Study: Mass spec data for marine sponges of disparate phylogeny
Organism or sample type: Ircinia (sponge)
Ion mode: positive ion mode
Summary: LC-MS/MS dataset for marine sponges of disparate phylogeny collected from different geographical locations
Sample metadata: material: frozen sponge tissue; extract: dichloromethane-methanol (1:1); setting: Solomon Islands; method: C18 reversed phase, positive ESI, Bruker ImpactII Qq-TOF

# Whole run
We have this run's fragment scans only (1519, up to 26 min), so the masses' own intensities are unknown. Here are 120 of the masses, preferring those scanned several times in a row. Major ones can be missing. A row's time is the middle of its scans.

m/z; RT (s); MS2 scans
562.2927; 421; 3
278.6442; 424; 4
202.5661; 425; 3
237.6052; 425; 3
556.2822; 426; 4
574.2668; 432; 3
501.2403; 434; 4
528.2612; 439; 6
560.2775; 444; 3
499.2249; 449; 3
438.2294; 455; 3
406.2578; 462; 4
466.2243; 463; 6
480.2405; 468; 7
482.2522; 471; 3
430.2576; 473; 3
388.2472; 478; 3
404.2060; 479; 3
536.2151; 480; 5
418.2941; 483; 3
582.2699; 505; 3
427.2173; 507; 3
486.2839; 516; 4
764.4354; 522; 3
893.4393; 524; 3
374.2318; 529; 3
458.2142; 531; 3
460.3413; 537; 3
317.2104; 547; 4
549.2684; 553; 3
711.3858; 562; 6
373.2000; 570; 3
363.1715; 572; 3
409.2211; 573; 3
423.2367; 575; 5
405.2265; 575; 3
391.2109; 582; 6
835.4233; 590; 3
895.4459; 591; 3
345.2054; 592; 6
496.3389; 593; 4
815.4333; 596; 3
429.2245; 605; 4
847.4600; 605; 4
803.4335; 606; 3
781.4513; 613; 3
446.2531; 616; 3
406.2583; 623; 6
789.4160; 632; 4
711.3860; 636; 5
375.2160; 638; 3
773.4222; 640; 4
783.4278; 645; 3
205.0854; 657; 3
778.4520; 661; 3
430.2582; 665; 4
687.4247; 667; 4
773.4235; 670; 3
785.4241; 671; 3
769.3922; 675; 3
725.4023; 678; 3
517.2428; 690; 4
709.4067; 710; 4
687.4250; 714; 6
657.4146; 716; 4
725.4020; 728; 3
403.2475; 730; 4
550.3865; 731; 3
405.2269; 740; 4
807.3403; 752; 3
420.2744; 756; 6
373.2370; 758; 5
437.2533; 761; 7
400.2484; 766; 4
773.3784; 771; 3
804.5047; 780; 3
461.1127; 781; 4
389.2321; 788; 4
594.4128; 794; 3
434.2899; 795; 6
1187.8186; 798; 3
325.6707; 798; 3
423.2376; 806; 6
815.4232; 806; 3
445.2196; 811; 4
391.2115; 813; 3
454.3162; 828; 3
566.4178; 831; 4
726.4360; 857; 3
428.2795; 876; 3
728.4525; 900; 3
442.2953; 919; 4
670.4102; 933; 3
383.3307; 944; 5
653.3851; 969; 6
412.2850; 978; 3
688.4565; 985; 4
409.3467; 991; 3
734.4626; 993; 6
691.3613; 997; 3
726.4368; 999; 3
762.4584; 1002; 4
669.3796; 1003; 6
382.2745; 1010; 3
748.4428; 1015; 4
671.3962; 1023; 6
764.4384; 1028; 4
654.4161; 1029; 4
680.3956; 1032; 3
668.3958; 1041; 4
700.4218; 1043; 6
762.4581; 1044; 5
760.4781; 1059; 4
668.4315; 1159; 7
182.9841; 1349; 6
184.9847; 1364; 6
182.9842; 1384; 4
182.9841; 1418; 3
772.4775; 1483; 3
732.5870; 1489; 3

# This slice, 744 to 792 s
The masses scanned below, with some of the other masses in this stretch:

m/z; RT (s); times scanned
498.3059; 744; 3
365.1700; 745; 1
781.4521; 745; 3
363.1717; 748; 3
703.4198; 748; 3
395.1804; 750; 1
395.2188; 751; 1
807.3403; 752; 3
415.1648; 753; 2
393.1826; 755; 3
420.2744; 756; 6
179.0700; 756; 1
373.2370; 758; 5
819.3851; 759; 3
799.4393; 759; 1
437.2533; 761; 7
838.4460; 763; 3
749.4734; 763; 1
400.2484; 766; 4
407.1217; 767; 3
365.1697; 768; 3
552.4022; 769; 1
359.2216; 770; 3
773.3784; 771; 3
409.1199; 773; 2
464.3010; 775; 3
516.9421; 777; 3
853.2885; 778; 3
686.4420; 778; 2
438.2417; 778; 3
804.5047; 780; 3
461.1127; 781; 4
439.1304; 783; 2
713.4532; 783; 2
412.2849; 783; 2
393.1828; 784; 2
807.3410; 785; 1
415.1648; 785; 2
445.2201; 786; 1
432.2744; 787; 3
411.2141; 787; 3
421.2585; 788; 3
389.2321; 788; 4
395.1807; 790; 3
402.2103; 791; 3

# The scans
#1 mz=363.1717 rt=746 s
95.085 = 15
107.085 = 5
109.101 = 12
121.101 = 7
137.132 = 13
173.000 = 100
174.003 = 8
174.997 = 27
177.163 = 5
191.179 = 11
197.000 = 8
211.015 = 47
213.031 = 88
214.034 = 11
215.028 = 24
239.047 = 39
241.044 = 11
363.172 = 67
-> Ion formula C21H28ClO3+; adduct and structure open.

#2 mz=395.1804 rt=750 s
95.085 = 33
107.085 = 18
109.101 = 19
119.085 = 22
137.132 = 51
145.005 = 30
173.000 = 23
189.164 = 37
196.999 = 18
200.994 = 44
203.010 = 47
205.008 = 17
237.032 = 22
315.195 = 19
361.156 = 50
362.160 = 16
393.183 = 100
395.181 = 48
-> Low-mass fragments fit 119.085 C9H11+, 109.101 C8H13+, 107.085 C8H11+, 95.085 C7H11+.

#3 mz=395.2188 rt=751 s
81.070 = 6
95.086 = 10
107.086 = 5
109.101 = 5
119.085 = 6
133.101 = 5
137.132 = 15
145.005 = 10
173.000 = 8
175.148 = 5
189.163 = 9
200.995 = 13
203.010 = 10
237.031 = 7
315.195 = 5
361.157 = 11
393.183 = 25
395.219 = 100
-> Ion C23H32NaO4+, likely [M+Na]+ of C23H32O4; structure open.

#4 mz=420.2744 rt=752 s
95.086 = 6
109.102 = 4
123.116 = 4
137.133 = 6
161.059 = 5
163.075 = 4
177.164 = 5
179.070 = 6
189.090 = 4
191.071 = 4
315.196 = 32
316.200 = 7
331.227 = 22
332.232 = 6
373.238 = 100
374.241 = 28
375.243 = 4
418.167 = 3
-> Best ion formula, uncertain: C24H38NO5+.

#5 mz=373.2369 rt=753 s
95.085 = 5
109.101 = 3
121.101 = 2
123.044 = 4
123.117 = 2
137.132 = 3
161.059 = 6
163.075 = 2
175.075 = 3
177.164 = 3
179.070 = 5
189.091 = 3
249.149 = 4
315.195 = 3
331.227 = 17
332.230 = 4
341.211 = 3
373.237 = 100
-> Ion C23H33O4+, likely [M+H]+ of C23H32O4; structure open.

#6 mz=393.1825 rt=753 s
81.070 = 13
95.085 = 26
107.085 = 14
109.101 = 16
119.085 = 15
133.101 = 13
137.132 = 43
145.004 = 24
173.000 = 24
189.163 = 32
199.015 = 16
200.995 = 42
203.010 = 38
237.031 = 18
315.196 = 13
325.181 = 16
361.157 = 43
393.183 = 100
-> Ion C22H30ClO4+, likely [M+H]+ of C22H29ClO4; structure open.

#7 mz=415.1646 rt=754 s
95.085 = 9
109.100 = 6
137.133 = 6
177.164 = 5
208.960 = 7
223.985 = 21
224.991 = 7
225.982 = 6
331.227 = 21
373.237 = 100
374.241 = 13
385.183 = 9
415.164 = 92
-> Elutes with scan 6, and together they fit one molecule, C22H29ClO4, as [M+H]+ there and [M+Na]+ here. The ion is then C22H29ClNaO4+.

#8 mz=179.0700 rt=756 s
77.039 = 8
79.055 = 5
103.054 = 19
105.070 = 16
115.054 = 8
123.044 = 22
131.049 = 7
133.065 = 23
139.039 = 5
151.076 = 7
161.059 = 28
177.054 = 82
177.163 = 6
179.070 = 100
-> Ion formula C10H11O3+; adduct and structure open.

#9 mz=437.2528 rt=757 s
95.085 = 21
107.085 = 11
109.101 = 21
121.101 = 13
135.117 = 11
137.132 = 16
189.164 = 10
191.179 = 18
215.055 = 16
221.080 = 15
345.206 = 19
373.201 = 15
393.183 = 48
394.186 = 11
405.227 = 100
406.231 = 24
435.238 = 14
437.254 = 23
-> Ion C24H37O7+, likely [M+H]+ of C24H36O7; structure open.

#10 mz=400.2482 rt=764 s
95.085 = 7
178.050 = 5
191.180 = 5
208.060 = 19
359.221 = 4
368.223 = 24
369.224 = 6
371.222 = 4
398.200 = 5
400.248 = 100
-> Ion C24H34NO4+, likely [M+H]+ of C24H33NO4; structure open.
Possible structures for C24H33NO4 [M+H]+ (probability):
COC1NC(=O)c2cc(O)c3c(c21)OC1(C3)C(C)CCC2C(C)(C)CCCC21C (in silico): 9%
COC1CC(C)(C)C2CCC(C)C3(C)Cc4cc(O)c5c(c4OC23C1)CNC5=O: 7%
none of these: 84%

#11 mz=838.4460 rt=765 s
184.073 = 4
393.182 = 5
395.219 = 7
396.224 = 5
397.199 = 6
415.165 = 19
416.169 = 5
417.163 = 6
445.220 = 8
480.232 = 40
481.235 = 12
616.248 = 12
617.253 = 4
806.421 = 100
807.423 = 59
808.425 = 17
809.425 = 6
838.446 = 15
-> Ion C45H64N3O12+, likely [M+H]+ of C45H63N3O12; structure open.
Possible structures for C45H63N3O12 [M+H]+ (probability):
COC1C=COC2(C)Oc3c(C)c(O)c4c(O)c(c(N5CCN(CC(C)C)CC5)c(O)c4c3C2=O)NC(=O)C(C)=CC=CC(C)C(O)C(C)C(O)C(C)C(OC(C)=O)C1C: 35%
none of these: 65%

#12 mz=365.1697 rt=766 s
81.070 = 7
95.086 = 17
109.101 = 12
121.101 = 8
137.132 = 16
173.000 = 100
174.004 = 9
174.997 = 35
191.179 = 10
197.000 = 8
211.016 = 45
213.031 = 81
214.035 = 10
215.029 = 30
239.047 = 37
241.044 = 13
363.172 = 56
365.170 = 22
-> Low-mass fragments fit 121.101 C9H13+, 109.101 C8H13+, 95.086 C7H11+, 81.070 C6H9+.

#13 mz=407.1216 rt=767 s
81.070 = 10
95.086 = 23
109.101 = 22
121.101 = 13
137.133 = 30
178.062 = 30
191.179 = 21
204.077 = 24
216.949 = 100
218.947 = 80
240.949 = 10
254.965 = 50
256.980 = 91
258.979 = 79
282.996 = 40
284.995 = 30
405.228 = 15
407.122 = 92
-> Best ion formula, uncertain: C21H28BrO3+.

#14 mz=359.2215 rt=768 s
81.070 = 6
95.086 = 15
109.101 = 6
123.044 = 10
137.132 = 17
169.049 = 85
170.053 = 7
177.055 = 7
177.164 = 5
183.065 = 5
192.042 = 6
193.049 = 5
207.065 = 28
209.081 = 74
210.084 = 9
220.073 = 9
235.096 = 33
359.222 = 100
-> Ion C22H31O4+, likely [M+H]+ of C22H30O4; structure open.

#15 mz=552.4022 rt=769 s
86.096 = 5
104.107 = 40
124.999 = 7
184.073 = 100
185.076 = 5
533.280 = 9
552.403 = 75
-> lysophosphatidylcholine; LPC 20:0; C28H58NO7P; [M+H]+. Branching and the place of the chain on the backbone are not determined.

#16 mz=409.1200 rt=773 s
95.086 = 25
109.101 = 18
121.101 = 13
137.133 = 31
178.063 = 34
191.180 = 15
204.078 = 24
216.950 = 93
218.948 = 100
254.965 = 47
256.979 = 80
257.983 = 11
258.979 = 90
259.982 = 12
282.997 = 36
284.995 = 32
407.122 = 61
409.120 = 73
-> Low-mass fragments fit 121.101 C9H13+, 109.101 C8H13+, 95.086 C7H11+.

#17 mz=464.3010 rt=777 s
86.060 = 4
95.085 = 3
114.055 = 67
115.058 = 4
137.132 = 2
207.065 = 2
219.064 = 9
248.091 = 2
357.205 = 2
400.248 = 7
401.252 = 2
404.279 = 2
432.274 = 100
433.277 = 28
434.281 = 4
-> Ion C26H42NO6+, likely [M+H]+ of C26H41NO6; structure open.

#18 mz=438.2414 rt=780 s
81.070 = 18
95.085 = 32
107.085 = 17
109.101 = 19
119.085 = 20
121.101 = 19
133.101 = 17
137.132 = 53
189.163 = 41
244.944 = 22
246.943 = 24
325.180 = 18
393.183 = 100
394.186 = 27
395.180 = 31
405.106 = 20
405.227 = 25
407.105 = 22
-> Precursor loses C2H7N to 393.183. Low-mass fragments fit 121.101 C9H13+, 119.085 C9H11+, 109.101 C8H13+, 95.085 C7H11+, 81.070 C6H9+.

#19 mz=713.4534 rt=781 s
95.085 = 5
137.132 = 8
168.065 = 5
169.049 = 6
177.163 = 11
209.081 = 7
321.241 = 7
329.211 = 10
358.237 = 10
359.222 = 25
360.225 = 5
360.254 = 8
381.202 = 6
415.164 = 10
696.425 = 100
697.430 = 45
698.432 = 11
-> Ranked ion formulas (unconfirmed): C32H65N4O13+, score 0.42; C37H65N2O11+, score 0.19; C44H61N2O6+, score 0.13. Precursor loses NH3 to 696.425. Low-mass fragments fit 95.085 C7H11+.

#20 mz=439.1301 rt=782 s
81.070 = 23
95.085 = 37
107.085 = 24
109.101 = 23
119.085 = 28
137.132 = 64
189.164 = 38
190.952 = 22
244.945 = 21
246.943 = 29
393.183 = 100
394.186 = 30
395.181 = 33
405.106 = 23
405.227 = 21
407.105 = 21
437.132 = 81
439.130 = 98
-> Precursor loses CH4O to 407.105. Low-mass fragments fit 119.085 C9H11+, 109.101 C8H13+, 107.085 C8H11+, 95.085 C7H11+, 81.070 C6H9+.

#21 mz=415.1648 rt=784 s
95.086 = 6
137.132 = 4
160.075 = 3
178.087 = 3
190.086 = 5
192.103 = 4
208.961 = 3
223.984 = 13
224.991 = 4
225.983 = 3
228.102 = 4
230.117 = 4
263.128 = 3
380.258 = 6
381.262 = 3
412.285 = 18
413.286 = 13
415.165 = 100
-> Best ion formula, uncertain: C22H29ClNaO4+. This ion alone may not settle the call.

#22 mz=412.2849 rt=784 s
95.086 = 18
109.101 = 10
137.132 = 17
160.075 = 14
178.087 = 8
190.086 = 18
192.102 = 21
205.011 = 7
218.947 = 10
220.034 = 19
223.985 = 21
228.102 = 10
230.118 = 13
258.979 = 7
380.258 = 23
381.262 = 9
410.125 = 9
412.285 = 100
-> Best ion formula, uncertain: C26H38NO3+.

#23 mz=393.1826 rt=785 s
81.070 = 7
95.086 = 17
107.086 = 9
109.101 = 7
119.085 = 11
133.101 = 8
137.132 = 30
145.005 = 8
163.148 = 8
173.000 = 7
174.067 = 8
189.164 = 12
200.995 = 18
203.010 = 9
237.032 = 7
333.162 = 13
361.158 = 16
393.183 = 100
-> Ion C22H30ClO4+, likely [M+H]+ of C22H29ClO4; structure open.

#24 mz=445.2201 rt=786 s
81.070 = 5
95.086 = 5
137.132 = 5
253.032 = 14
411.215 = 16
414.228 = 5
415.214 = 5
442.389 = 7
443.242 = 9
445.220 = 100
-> Best ion formula, uncertain: C23H34NaO7+.

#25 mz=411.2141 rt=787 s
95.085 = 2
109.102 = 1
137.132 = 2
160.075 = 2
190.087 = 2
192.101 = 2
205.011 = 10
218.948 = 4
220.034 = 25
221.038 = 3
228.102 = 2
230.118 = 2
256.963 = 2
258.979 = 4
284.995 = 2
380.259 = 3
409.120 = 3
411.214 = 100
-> Ion C23H32NaO5+, likely [M+Na]+ of C23H32O5; structure open.

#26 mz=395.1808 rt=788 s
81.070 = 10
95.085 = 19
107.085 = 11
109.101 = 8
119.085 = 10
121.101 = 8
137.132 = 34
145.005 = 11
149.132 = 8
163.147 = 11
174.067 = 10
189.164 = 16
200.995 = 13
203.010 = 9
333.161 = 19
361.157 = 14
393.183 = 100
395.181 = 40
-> Low-mass fragments fit 149.132 C11H17+, 119.085 C9H11+, 109.101 C8H13+, 95.085 C7H11+, 81.070 C6H9+.

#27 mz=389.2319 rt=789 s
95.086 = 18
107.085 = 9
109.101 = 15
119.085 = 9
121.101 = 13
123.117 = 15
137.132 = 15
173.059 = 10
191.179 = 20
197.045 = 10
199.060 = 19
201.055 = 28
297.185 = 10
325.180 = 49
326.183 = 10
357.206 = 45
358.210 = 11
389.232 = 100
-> Appears at about the same time as scan 25, and the two masses fit one molecule, C23H32O5, as [M+Na]+ there and [M+H]+ here. So this ion is probably C23H33O5+.

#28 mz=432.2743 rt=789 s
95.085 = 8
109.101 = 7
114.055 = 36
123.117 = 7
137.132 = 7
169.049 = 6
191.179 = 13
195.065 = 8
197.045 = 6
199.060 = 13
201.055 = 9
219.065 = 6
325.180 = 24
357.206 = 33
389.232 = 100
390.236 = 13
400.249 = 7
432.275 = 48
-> Best ion formula, uncertain: C25H38NO5+.

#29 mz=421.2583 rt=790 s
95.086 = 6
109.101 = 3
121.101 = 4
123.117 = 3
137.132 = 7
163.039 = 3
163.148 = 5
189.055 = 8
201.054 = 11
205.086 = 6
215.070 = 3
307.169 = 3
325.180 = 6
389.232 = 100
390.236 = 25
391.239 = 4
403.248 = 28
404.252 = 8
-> Ion C24H37O6+, likely [M+H]+ of C24H36O6; structure open.
Possible structures for C24H36O6 [M+H]+ (probability):
C=CCC=CCC=CCCCCCCCC(C(=O)OC)C(=O)C(=CC(=O)OC)OC: 10%
none of these: 90%

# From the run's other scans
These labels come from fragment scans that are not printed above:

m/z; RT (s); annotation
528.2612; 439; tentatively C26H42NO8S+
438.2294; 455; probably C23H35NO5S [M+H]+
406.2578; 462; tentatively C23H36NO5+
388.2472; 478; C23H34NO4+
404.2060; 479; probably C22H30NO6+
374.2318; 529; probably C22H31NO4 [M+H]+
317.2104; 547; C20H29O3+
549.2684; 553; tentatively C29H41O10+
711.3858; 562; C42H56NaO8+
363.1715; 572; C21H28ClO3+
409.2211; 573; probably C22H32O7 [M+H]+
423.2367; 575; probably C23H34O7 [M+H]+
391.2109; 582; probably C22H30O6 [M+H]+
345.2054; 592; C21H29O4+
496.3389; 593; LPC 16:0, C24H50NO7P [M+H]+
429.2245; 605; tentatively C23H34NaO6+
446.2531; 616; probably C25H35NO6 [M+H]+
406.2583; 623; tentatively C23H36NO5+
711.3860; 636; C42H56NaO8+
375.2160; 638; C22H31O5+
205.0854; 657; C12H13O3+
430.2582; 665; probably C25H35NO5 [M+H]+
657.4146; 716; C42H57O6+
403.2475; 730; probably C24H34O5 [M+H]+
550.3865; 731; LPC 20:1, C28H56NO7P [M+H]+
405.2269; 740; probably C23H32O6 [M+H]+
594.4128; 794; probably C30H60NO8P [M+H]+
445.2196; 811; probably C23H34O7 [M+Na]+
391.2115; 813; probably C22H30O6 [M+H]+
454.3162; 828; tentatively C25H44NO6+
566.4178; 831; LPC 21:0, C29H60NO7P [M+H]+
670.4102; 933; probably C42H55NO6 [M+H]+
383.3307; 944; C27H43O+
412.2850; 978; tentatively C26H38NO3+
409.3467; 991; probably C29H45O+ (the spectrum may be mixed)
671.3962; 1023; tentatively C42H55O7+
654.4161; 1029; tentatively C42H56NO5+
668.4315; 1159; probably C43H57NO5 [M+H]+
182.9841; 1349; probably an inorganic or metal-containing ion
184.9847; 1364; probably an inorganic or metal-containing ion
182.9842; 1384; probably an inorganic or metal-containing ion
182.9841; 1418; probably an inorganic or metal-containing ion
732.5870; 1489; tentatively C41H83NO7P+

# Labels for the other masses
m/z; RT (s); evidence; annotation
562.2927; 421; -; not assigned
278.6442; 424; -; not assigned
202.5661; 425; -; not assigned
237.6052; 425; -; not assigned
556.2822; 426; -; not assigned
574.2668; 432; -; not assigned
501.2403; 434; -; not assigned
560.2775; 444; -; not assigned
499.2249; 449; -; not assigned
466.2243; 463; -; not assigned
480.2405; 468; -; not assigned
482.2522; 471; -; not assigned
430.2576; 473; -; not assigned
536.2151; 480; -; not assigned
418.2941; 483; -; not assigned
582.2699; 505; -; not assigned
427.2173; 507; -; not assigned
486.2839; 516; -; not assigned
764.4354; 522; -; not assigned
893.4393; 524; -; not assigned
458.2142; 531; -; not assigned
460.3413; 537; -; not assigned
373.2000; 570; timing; probably [M+H-2H2O]+ of the molecule that gives 409.2211 (C22H32O7)
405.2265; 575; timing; probably [M+H-H2O]+ of the molecule that gives 423.2367 (C23H34O7)
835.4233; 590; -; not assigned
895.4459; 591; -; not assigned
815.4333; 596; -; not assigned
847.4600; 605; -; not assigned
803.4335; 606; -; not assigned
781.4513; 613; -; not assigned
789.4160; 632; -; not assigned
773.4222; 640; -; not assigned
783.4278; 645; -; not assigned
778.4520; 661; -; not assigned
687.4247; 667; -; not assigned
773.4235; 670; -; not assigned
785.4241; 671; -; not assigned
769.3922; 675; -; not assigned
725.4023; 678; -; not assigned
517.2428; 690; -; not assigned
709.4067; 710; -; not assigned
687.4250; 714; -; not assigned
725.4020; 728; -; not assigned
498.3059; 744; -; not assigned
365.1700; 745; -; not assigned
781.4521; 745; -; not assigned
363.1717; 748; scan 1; C21H28ClO3+
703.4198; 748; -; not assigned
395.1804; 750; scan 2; not assigned
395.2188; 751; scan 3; probably C23H32O4 [M+Na]+
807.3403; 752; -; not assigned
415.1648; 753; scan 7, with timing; probably [M+Na]+ of the molecule that gives 393.1826 (C22H29ClO4)
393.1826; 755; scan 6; probably C22H29ClO4 [M+H]+
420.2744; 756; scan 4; tentatively C24H38NO5+
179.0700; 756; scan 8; C10H11O3+
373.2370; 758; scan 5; probably C23H32O4 [M+H]+
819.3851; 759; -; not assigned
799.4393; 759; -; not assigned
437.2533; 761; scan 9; probably C24H36O7 [M+H]+
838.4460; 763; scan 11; probably C45H63N3O12 [M+H]+
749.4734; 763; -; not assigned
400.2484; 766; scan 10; probably C24H33NO4 [M+H]+
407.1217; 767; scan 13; tentatively C21H28BrO3+
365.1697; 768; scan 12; not assigned
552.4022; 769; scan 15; LPC 20:0, C28H58NO7P [M+H]+
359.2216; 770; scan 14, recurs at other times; probably C22H30O4 [M+H]+ (perhaps background, or a peak's tail)
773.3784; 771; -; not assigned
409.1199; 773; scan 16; not assigned
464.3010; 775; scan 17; probably C26H41NO6 [M+H]+
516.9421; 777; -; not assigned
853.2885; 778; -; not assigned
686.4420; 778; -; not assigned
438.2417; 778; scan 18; not assigned
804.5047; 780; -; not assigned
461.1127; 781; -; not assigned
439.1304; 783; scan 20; not assigned
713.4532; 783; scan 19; not assigned
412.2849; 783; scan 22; tentatively C26H38NO3+
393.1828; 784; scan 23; probably C22H29ClO4 [M+H]+
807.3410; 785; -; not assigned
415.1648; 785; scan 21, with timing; probably [M+Na]+ of the molecule that gives 393.1828 (C22H29ClO4)
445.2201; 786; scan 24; tentatively C23H34NaO7+
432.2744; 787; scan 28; tentatively C25H38NO5+
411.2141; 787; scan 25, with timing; probably [M+Na]+ of the molecule that gives 389.2321 (C23H32O5)
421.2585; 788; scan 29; probably C24H36O6 [M+H]+
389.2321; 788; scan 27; probably C23H32O5 [M+H]+
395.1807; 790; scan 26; not assigned
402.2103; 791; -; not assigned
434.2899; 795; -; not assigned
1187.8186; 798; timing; probably [2M+H]+ of the molecule that gives 594.4128 (C30H60NO8P)
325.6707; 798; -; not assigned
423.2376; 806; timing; probably [M+H]+ of the molecule that gives 445.2196 (C23H34O7)
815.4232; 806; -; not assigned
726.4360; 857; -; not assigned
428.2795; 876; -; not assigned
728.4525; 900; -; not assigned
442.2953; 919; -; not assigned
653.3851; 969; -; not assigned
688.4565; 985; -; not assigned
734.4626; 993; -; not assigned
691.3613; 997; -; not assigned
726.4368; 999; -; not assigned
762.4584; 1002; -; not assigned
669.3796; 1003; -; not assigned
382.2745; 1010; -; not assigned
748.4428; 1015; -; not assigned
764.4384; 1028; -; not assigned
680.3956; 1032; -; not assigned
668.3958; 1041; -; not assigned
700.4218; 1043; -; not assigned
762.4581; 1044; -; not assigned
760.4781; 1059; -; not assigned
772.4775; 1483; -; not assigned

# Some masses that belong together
- At 573 s, 2 masses probably come from one molecule, C22H32O7: 409.2211 [M+H]+ and 373.2000 [M+H-2H2O]+.
- At 575 s, 2 masses probably come from one molecule, C23H34O7: 423.2367 [M+H]+ and 405.2265 [M+H-H2O]+.
- At 755 s, 2 masses probably come from one molecule, C22H29ClO4: 393.1826 [M+H]+ and 415.1648 [M+Na]+.
- At 784 s, 2 masses probably come from one molecule, C22H29ClO4: 393.1828 [M+H]+ and 415.1648 [M+Na]+.
- At 788 s, 2 masses probably come from one molecule, C23H32O5: 389.2321 [M+H]+ and 411.2141 [M+Na]+.
- At 794 s, 2 masses probably come from one molecule, C30H60NO8P: 594.4128 [M+H]+ and 1187.8186 [2M+H]+.
- At 811 s, 2 masses probably come from one molecule, C23H34O7: 445.2196 [M+Na]+ and 423.2376 [M+H]+.